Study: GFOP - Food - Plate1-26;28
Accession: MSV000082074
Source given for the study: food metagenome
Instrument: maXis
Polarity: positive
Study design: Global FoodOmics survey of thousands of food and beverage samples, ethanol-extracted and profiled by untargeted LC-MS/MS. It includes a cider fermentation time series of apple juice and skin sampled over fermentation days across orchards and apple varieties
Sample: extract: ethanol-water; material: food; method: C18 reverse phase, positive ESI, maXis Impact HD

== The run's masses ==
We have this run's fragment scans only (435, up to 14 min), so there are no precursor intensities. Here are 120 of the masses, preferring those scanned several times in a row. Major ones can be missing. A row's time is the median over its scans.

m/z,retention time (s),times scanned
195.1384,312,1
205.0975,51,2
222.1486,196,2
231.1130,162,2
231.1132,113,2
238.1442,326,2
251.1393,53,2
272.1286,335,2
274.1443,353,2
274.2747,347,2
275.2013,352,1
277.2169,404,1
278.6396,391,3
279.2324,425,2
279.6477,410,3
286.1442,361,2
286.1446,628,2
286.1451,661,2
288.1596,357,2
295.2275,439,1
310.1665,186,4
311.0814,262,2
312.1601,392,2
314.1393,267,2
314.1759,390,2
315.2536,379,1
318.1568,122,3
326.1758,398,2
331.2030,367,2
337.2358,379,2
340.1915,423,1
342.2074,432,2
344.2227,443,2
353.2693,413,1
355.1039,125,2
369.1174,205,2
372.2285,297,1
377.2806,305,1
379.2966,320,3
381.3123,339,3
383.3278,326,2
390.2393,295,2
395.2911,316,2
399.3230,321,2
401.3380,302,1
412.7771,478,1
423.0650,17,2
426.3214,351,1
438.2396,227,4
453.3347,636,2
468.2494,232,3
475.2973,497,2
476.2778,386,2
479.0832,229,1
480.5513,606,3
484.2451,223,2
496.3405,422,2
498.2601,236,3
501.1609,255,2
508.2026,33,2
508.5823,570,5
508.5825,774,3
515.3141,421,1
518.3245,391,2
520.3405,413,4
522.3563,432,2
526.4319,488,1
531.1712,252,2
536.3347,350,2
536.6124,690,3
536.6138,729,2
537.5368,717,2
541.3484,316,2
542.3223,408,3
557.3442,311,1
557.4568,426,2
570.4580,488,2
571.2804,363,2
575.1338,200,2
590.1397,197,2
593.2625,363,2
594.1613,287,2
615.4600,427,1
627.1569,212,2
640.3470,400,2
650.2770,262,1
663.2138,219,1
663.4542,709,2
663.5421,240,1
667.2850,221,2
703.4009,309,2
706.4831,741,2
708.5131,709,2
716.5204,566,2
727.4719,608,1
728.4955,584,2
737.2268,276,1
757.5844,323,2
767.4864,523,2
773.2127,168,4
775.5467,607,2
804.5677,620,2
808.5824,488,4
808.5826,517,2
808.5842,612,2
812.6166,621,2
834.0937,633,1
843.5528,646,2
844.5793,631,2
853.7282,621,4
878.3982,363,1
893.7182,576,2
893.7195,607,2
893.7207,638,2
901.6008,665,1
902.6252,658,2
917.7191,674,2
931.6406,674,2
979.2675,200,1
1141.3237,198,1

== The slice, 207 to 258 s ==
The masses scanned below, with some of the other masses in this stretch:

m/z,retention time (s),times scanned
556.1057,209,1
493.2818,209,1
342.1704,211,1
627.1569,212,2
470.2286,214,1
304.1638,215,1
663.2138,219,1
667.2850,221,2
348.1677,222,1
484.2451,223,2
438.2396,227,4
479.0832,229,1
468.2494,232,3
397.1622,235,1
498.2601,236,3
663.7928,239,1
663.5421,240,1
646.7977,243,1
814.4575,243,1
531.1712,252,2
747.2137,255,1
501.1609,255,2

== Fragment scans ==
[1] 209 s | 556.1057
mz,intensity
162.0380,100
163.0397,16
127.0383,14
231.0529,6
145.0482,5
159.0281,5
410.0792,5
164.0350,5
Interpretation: Formula only (level 4): ion C20H17F3N7O9+; adduct uncertain.
Annotated peaks: 127.0383: C6H7O3+ | 231.0529: C7H8FN4O4+ | 410.0792: C17H14F2N3O7+

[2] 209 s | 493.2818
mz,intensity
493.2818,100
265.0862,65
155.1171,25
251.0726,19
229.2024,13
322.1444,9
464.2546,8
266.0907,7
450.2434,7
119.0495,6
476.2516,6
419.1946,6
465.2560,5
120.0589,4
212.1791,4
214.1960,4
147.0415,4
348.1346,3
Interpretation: [M+H]+ of C28H36N4O4; a weak lead is O=C1C2c3cc(ccc3OC2c2ccc(O)cc2)C2CC(O)=NCCCN1CCCCNCCCN2 or something close to it.
Candidates for C28H36N4O4 [M+H]+, with the chance of each: 35% O=C1C2c3cc(ccc3OC2c2ccc(O)cc2)C2CC(O)=NCCCN1CCCCNCCCN2 | 12% O=C1CC2NCCCNCCCCN(CCCN1)C(=O)C=Cc1ccc(O)c(c1)Oc1ccc2cc1 | 11% O=C1CC2NCCCNCCCCN(CCCN1)C(=O)C1c3c(cccc32)OC1c1ccc(O)cc1 | 6% O=C1CC2NCCCCNCCCN(CCCN1)C(=O)C1c3cc2ccc3OC1c1ccc(O)cc1 | 36% something else
Annotated peaks: 119.0495: C8H7O+ | 229.2024: C11H25N4O+ | 265.0862: C17H13O3+ | 322.1444: C20H20NO3+ | 348.1346: C20H18N3O3+ | 464.2546: C27H34N3O4+ (CH3N lost) | 493.2818: C28H37N4O4+ (precursor)

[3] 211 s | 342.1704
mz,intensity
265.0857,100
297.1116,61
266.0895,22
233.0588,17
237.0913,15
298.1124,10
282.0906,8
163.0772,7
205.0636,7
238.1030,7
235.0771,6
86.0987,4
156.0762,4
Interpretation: C20H24NO4+; most likely C20H24NO4 as [M]+. No structure assigned. This scan alone may not settle the call.
Annotated peaks: 237.0913: C16H13O2+ | 265.0857: C17H13O3+ | 297.1116: C18H17O4+ (C2H7N lost)

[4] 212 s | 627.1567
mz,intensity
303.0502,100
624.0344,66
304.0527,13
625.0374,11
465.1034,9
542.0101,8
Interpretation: Composition C27H31O17+; not identified further.
Candidates, with the chance of each: 18% Delphinidin 3,5-diglucoside, OCC1OC(Oc2cc3c(OC4OC(CO)C(O)C(O)C4O)cc(O)cc3[o+]c2-c2cc(O)c(O)c(O)c2)C(O)C(O)C1O as [M]+ | 8% q-Gal-glu, O=c1c(OC2OC(CO)C(O)C(O)C2O)c(-c2ccc(O)c(O)c2)oc2cc(OC3OC(CO)C(O)C(O)C3O)cc(O)c12 as [M+H]+ | 74% something else
Annotated peaks: 303.0502: C15H11O7+ | 465.1034: C21H21O12+

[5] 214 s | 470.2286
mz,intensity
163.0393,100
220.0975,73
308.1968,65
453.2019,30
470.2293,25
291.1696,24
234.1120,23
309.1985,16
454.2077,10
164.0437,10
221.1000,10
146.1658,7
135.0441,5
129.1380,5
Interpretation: Composition C25H32N3O6+; not identified further.
Annotated peaks: 129.1380: C7H17N2+ | 135.0441: C8H7O2+ | 146.1658: C7H20N3+ | 163.0393: C9H7O3+ | 220.0975: C12H14NO3+ | 234.1120: C13H16NO3+ | 308.1968: C16H26N3O3+ | 453.2019: C25H29N2O6+ (NH3 lost) | 470.2293: C25H32N3O6+ (precursor)

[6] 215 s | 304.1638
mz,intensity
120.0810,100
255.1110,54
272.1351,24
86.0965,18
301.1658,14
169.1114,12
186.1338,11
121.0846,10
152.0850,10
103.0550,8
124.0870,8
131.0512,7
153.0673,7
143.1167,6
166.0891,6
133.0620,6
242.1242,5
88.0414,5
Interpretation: Best ion formula, uncertain: C14H23N3NaO3+. Another ion of the same compound would help confirm this.
Annotated peaks: 86.0965: C5H12N+ | 103.0550: C8H7+ | 120.0810: C8H10N+ | 124.0870: C6H10N3+

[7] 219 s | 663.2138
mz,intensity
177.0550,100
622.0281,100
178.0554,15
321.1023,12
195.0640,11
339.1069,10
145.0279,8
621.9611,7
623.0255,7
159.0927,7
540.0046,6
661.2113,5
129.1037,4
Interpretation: [M+H-H2O]+ of C28H40O19; a weak lead is COc1cc(C=CC(=O)OCC2OC(OC3(CO)OC(CO)C(O)C3O)C(O)C(OC3OC(CO)C(O)C(O)C3O)C2O)ccc1O or something close to it.

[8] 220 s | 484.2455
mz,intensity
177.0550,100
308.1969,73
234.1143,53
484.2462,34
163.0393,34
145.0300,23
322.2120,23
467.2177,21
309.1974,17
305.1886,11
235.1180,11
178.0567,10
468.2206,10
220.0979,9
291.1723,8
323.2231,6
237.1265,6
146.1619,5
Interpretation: Composition C26H34N3O6+; not identified further.
Annotated peaks: 163.0393: C9H7O3+ | 177.0550: C10H9O3+ | 220.0979: C12H14NO3+ | 305.1886: C20H23N3+• | 308.1969: C16H26N3O3+ | 322.2120: C17H28N3O3+ | 467.2177: C26H31N2O6+ (NH3 lost) | 484.2462: C26H34N3O6+ (precursor)

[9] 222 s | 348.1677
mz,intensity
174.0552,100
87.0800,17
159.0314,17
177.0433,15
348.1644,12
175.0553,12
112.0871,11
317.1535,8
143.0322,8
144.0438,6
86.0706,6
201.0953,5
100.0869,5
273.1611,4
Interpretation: C16H22N5O4+; most likely C16H21N5O4 as [M+H]+. No structure assigned.
Annotated peaks: 86.0706: C3H8N3+ | 87.0800: C5H11O+ | 100.0869: C4H10N3+ | 112.0871: C5H10N3+ | 144.0438: C9H6NO+ | 174.0552: C10H8NO2+ | 177.0433: C9H7NO3+• | 348.1644: C16H22N5O4+ (precursor)

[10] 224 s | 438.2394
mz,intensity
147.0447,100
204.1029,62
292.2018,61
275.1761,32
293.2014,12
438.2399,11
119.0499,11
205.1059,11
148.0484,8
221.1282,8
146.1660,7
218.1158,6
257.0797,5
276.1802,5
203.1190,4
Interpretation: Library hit: Dicoumaroyl Spermidine; C25H31N3O4; [M+H]+; O=C(C=Cc1ccc(O)cc1)NCCCCNCCCNC(=O)C=Cc1ccc(O)cc1.
Annotated peaks: 119.0499: C8H7O+ (piece *C=Cc1ccc(O)cc1) | 146.1660: C7H20N3+ | 147.0447: C9H7O2+ coumaroyl acylium | 203.1190: C12H15N2O+ | 204.1029: C12H14NO2+ (piece *CCCNC(=O)C=Cc1ccc(O)cc1) | 221.1282: C12H17N2O2+ (piece *NCCCNC(=O)C=Cc1ccc(O)cc1) | 275.1761: C16H23N2O2+ | 292.2018: C16H26N3O2+ | 293.2014: C20H25N2+ | 438.2399: C25H32N3O4+ (precursor)

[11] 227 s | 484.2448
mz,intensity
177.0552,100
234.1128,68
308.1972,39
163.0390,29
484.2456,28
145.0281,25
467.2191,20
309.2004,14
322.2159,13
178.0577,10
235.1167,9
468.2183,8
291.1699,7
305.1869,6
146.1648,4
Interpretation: Composition C26H34N3O6+; not identified further.
Annotated peaks: 145.0281: C9H5O2+ | 146.1648: C7H20N3+ | 163.0390: C9H7O3+ | 177.0552: C10H9O3+ | 234.1128: C13H16NO3+ | 291.1699: C16H23N2O3+ | 305.1869: C17H25N2O3+ | 308.1972: C16H26N3O3+ | 322.2159: C22H28NO+ | 467.2191: C26H31N2O6+ (NH3 lost) | 484.2456: C26H34N3O6+ (precursor)

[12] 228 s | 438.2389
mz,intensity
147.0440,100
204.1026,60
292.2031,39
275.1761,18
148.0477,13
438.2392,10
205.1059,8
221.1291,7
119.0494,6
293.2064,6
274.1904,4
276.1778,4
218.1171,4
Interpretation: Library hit: Dicoumaroyl Spermidine; C25H31N3O4; [M+H]+; c1cc(C=CC(=O)NCCCCNCCCNC(=O)C=Cc2ccc(O)cc2)ccc1O.
Annotated peaks: 119.0494: C8H7O+ (piece *C=Cc1ccc(O)cc1) | 147.0440: C9H7O2+ coumaroyl acylium | 204.1026: C12H14NO2+ (piece *CCCNC(=O)C=Cc1ccc(O)cc1) | 221.1291: C12H17N2O2+ (piece *NCCCNC(=O)C=Cc1ccc(O)cc1) | 275.1761: C16H23N2O2+ | 292.2031: C16H26N3O2+ | 438.2392: C25H32N3O4+ (precursor)

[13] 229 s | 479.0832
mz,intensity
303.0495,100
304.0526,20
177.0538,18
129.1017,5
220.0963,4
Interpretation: [M+H]+ of C21H18O13; a weak lead is Quercetin-3-O-glucuronide, O=C(O)C1OC(Oc2c(-c3ccc(O)c(O)c3)oc3cc(O)cc(O)c3c2=O)C(O)C(O)C1O or something close to it. This scan alone may not settle the call.
Annotated peaks: 303.0495: C15H11O7+

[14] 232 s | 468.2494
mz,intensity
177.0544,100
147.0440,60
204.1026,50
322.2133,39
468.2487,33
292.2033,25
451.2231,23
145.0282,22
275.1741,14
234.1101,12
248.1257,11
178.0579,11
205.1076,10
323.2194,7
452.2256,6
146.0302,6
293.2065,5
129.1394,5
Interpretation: Composition C26H34N3O5+; not identified further. Class: Cinnamic acids and derivatives.
Annotated peaks: 129.1394: C7H17N2+ | 145.0282: C9H5O2+ | 147.0440: C9H7O2+ | 177.0544: C10H9O3+ | 204.1026: C12H14NO2+ | 292.2033: C16H26N3O2+ | 322.2133: C17H28N3O3+ | 451.2231: C26H31N2O5+ (NH3 lost) | 468.2487: C26H34N3O5+ (precursor)

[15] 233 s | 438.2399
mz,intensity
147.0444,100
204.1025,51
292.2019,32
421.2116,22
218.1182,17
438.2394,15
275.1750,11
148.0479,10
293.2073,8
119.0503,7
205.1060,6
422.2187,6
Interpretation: Composition C25H32N3O4+; not identified further.
Annotated peaks: 119.0503: C8H7O+ | 147.0444: C9H7O2+ | 204.1025: C12H14NO2+ | 218.1182: C13H16NO2+ | 275.1750: C16H23N2O2+ | 292.2019: C16H26N3O2+ | 421.2116: C25H29N2O4+ (NH3 lost) | 438.2394: C25H32N3O4+ (precursor)

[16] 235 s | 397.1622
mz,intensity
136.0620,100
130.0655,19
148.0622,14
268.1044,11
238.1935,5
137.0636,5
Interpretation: C19H21N6O4+; most likely C19H20N6O4 as [M+H]+. No structure assigned.
Candidates for C19H20N6O4 [M+H]+, with the chance of each: 22% OCC1OC(n2cnc3c(NCc4c[nH]c5ccccc45)ncnc32)C(O)C1O (in silico) | 78% something else
Annotated peaks: 130.0655: C9H8N+ | 136.0620: C5H6N5+ | 148.0622: C6H6N5+ | 268.1044: C10H14N5O4+

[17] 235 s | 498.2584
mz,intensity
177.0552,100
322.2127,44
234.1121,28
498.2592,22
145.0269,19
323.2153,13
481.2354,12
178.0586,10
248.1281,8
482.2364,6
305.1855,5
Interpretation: Composition C27H36N3O6+; not identified further.
Annotated peaks: 177.0552: C10H9O3+ | 234.1121: C13H16NO3+ | 248.1281: C14H18NO3+ | 305.1855: C17H25N2O3+ | 322.2127: C17H28N3O3+ | 481.2354: C27H33N2O6+ (NH3 lost) | 498.2592: C27H36N3O6+ (precursor)

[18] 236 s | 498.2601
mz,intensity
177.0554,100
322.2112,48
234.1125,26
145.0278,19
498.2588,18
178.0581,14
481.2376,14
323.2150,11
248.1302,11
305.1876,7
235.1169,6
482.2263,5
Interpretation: Composition C27H36N3O6+; not identified further.
Annotated peaks: 145.0278: C9H5O2+ | 177.0554: C10H9O3+ | 234.1125: C13H16NO3+ | 305.1876: C17H25N2O3+ | 498.2588: C27H36N3O6+ (precursor)

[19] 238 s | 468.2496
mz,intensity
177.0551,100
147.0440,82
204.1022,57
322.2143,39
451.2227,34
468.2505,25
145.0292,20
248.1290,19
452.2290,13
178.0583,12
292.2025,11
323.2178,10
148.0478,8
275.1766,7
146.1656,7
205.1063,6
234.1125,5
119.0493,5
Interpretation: Composition C26H34N3O5+; not identified further.
Annotated peaks: 119.0493: C8H7O+ | 145.0292: C9H5O2+ | 146.1656: C7H20N3+ | 147.0440: C9H7O2+ | 177.0551: C10H9O3+ | 204.1022: C12H14NO2+ | 234.1125: C13H16NO3+ | 248.1290: C14H18NO3+ | 275.1766: C16H23N2O2+ | 292.2025: C16H26N3O2+ | 451.2227: C26H31N2O5+ (NH3 lost) | 468.2505: C26H34N3O5+ (precursor)

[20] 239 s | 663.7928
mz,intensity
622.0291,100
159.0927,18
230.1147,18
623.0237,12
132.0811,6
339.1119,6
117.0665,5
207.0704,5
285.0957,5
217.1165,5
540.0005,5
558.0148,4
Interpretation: Low-mass fragments fit 132.0811 C9H10N+, 117.0665 C4H9N2O2+. Formula: undetermined. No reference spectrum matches.

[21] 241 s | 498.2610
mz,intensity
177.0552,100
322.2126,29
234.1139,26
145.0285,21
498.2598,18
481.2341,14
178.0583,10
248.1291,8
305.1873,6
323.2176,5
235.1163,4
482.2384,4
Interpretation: Composition C27H36N3O6+; not identified further. Class: Phenols.
Annotated peaks: 145.0285: C9H5O2+ | 177.0552: C10H9O3+ | 248.1291: C14H18NO3+ | 305.1873: C17H25N2O3+ | 322.2126: C17H28N3O3+ | 481.2341: C27H33N2O6+ (NH3 lost) | 498.2598: C27H36N3O6+ (precursor)

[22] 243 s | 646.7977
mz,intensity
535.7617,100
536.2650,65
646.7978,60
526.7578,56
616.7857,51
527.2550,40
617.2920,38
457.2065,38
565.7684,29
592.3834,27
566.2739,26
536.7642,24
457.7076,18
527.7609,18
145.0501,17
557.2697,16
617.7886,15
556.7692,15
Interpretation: Precursor loses CH2O to 616.7857. Low-mass fragments fit 145.0501 C6H9O4+. Formula: undetermined. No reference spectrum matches.

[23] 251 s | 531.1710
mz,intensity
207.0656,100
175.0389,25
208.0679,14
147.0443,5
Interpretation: Composition C23H31O14+; not identified further.
Annotated peaks: 147.0443: C9H7O2+ | 175.0389: C10H7O3+ | 207.0656: C11H11O4+

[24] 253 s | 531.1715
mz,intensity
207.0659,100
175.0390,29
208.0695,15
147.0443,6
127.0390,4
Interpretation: Composition C23H31O14+; not identified further.
Annotated peaks: 127.0390: C6H7O3+ | 147.0443: C9H7O2+ | 175.0390: C10H7O3+ | 207.0659: C11H11O4+

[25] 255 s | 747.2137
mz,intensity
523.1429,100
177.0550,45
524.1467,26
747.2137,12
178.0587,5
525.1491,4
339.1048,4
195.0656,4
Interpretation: C33H40NaO18+; most likely C33H40O18 as [M+Na]+. No structure assigned.
Candidates for C33H40O18 [M+Na]+, with the chance of each: 14% 2-Feruloyl-1-sinapoylgentiobiose, COc1cc(C=CC(=O)OC2C(OC(=O)C=Cc3cc(OC)c(O)c(OC)c3)OC(COC3OC(CO)C(O)C(O)C3O)C(O)C2O)ccc1O | 86% something else
Annotated peaks: 177.0550: C10H9O3+ | 195.0656: C10H11O4+ | 339.1048: C14H20NaO8+ | 523.1429: C22H28NaO13+ | 747.2137: C33H40NaO18+ (precursor)

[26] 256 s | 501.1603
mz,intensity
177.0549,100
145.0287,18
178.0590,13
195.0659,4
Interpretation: C22H29O13+; most likely C22H30O14 as [M+H-H2O]+. No structure assigned. Class: Cinnamic acids and derivatives.
Candidates for C22H30O14 [M+H-H2O]+, with the chance of each: 8% Sibiricose A5, COc1cc(C=CC(=O)OC2C(O)C(CO)OC2(CO)OC2OC(CO)C(O)C(O)C2O)ccc1O | 6% Arillatose B, COc1cc(C=CC(=O)OCC2OC(OC3(CO)OC(CO)C(O)C3O)C(O)C(O)C2O)ccc1O | 86% something else
Annotated peaks: 145.0287: C9H5O2+ | 177.0549: C10H9O3+ | 195.0659: C10H11O4+

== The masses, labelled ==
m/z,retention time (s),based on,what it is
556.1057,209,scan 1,C20H17F3N7O9+
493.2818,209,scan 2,"tentatively O=C1C2c3cc(ccc3OC2c2ccc(O)cc2)C2CC(O)=NCCCN1CCCCNCCCN2 or an isomer, C28H36N4O4 [M+H]+"
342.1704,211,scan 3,probably C20H24NO4 [M]+
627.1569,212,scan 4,C27H31O17+
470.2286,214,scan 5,C25H32N3O6+
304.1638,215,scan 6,tentatively C14H23N3NaO3+
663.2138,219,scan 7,"tentatively COc1cc(C=CC(=O)OCC2OC(OC3(CO)OC(CO)C(O)C3O)C(O)C(OC3OC(CO)C(O)C(O)C3O)C2O)ccc1O or an isomer, C28H40O19 [M+H-H2O]+"
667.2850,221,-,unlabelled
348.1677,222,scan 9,probably C16H21N5O4 [M+H]+
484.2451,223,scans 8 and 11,C26H34N3O6+
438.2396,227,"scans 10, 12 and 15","putatively Dicoumaroyl Spermidine, C25H31N3O4 [M+H]+"
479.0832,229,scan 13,"tentatively Quercetin-3-O-glucuronide or an isomer, C21H18O13 [M+H]+"
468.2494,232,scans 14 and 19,C26H34N3O5+
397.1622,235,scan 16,probably C19H20N6O4 [M+H]+
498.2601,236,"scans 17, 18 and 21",C27H36N3O6+
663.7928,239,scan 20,unlabelled
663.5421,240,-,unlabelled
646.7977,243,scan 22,unlabelled
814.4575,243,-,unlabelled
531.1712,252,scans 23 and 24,C23H31O14+
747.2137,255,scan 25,probably C33H40O18 [M+Na]+
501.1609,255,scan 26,probably C22H30O14 [M+H-H2O]+